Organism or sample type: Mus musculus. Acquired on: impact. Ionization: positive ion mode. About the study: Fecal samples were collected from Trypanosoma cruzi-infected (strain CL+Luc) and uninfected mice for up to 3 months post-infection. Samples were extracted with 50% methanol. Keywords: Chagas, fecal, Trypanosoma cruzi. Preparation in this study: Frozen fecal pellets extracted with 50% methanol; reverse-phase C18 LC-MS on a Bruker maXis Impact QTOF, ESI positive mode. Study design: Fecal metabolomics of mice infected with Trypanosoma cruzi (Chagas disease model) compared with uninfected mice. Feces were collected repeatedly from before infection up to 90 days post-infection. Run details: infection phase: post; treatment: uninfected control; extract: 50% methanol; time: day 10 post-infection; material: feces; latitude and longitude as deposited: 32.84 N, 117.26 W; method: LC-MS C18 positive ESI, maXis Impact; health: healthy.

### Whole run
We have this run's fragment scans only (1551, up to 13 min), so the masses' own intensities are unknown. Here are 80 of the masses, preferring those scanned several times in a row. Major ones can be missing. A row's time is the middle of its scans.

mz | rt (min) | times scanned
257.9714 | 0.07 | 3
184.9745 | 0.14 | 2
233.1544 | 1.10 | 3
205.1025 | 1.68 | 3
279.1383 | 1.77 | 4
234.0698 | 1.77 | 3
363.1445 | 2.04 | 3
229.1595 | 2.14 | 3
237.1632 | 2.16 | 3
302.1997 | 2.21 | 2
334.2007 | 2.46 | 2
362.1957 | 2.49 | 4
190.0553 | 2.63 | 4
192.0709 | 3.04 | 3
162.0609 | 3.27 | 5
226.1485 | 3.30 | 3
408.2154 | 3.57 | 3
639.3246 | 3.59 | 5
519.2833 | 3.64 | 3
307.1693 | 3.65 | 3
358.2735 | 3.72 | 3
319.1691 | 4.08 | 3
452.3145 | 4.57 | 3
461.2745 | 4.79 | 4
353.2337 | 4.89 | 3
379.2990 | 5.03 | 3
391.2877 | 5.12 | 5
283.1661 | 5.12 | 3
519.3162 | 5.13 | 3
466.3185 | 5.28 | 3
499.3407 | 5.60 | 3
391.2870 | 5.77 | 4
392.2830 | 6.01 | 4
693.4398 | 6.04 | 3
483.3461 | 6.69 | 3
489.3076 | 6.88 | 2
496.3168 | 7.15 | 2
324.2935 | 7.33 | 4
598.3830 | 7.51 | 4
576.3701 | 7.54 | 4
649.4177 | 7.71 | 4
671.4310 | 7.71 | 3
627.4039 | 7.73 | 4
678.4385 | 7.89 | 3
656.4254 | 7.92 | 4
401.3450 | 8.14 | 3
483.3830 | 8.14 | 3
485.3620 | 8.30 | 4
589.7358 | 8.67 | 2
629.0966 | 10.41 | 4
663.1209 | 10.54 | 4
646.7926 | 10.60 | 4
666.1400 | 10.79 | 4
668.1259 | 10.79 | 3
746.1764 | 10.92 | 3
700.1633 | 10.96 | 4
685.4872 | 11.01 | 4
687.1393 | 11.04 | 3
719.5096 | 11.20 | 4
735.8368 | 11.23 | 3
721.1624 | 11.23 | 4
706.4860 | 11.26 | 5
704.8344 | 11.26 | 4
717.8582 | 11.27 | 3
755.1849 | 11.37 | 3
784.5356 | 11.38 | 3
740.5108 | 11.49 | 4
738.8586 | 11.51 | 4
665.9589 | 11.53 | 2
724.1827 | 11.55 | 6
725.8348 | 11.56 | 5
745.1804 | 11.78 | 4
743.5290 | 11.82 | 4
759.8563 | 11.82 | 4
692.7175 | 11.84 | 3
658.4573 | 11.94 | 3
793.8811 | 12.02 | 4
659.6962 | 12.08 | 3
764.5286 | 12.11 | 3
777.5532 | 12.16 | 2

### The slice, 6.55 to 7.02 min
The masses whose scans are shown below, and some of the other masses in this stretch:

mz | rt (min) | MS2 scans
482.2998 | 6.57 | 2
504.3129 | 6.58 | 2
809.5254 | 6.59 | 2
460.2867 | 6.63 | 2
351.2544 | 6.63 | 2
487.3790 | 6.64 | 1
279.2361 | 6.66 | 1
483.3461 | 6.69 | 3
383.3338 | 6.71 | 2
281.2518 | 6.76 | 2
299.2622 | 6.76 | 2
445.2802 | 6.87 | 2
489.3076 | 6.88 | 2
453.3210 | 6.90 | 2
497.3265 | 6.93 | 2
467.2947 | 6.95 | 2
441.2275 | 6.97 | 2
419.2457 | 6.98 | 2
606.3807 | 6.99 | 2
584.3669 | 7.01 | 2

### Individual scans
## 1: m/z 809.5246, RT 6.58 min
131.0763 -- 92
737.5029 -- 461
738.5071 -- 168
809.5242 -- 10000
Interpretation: Tentative composition C39H78NaO15+. This ion alone may not settle the call.

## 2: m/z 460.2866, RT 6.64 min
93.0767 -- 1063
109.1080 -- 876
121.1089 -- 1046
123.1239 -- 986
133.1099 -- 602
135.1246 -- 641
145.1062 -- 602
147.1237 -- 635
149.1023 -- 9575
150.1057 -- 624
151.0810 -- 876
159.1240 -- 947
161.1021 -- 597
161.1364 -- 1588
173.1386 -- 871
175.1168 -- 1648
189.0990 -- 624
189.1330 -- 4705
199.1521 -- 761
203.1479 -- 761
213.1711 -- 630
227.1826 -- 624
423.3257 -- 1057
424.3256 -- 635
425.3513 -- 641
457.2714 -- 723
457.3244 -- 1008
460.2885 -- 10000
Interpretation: By mass alone: 159.1240 C6H15N4O+, 147.1237 C5H15N4O+. No confident formula. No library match.

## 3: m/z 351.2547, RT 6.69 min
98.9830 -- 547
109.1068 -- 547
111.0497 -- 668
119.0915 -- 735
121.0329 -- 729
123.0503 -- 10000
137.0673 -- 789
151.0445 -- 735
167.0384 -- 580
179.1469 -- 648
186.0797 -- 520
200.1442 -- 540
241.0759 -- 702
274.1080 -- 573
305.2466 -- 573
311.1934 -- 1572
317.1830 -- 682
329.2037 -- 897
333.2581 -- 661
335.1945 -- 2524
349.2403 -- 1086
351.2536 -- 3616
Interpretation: Tentative composition C19H36NaO4+. This ion alone may not settle the call. Much of the strong signal is not assigned to this ion.

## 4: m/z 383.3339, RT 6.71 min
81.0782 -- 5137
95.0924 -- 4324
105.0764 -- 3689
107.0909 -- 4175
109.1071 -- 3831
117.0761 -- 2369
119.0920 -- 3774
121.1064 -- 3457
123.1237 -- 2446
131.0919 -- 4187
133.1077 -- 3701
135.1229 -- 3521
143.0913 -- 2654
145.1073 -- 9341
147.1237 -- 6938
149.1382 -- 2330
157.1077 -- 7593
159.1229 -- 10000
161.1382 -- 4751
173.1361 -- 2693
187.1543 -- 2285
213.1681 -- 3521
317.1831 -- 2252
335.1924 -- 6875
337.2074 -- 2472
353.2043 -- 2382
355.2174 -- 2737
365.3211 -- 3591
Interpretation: The ion is C27H43O+. Much of the strong signal is not assigned to this ion.

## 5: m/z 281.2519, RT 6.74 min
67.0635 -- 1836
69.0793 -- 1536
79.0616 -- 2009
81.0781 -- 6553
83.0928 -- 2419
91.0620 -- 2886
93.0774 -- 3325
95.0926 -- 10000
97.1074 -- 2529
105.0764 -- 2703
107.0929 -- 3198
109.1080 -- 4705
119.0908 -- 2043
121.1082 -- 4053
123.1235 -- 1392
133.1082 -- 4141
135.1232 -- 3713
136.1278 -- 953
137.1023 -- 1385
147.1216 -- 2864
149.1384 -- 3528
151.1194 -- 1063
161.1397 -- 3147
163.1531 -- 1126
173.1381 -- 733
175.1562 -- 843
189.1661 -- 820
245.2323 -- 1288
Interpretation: The ion is C18H33O2+. Much of the strong signal is not assigned to this ion.

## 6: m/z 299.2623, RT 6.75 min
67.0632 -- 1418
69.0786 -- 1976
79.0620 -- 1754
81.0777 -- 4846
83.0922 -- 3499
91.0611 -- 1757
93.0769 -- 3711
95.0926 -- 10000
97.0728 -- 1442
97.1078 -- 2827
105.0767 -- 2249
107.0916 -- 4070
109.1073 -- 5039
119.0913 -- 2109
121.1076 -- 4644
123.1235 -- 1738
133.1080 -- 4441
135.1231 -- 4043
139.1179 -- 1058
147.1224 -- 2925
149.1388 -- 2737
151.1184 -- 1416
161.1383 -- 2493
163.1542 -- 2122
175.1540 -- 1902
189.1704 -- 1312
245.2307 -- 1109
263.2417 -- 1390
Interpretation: The ion is C18H35O3+. This ion alone may not settle the call. Much of the strong signal is not assigned to this ion.

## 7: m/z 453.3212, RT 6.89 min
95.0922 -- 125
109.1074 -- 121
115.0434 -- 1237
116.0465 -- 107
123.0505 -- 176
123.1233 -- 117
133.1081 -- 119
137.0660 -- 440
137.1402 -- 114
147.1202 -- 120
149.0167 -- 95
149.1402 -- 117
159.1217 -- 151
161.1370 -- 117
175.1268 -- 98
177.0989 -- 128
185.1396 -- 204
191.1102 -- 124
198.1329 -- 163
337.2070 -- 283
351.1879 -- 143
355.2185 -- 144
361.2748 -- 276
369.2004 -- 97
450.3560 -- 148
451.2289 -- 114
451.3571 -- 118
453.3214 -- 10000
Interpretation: Tentative composition C24H46NaO6+. A better scan would help confirm this.

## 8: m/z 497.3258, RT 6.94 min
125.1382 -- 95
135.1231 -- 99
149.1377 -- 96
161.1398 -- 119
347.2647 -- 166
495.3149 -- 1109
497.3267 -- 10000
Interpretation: Tentative composition C29H46NaO5+. A better scan would help confirm this.

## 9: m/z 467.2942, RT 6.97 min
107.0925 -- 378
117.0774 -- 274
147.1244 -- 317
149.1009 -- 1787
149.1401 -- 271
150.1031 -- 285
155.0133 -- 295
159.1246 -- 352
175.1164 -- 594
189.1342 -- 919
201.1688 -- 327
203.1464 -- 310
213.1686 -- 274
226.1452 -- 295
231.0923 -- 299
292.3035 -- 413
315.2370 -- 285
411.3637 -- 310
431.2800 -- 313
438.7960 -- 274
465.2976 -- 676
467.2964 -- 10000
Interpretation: By mass alone: 149.1401 C5H17N4O+, 147.1244 C5H15N4O+. No confident formula. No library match.

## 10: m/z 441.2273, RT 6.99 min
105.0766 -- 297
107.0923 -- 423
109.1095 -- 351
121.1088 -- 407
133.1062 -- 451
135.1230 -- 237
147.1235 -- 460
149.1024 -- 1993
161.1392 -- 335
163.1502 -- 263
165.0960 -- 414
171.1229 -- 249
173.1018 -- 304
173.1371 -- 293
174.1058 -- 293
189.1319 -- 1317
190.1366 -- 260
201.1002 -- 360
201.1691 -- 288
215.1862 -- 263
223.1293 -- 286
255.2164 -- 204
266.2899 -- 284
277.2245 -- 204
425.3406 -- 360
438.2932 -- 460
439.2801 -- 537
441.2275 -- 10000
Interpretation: The ion is C24H34NaO6+. A better scan would help confirm this.

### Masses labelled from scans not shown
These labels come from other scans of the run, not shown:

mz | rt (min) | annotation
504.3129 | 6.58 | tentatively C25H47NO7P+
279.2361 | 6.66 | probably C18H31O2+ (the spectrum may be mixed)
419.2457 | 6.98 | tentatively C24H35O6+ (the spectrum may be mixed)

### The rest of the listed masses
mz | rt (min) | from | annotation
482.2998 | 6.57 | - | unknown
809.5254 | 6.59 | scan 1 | tentatively C39H78NaO15+
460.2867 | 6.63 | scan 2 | unknown
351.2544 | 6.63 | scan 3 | tentatively C19H36NaO4+ (the spectrum may be mixed)
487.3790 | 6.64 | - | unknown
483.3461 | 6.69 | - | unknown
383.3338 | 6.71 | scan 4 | probably C27H43O+ (the spectrum may be mixed)
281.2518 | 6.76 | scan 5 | probably C18H33O2+ (the spectrum may be mixed)
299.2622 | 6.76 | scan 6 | probably C18H35O3+ (the spectrum may be mixed)
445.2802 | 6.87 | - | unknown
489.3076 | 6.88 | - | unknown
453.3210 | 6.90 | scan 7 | tentatively C24H46NaO6+
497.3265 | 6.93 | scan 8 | tentatively C29H46NaO5+
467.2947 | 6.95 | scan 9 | unknown
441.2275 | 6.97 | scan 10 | probably C24H34NaO6+
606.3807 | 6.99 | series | likely an ethoxylated polymer, in a series with steps of C2H4O
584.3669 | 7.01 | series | likely an ethoxylated polymer, in a series with steps of C2H4O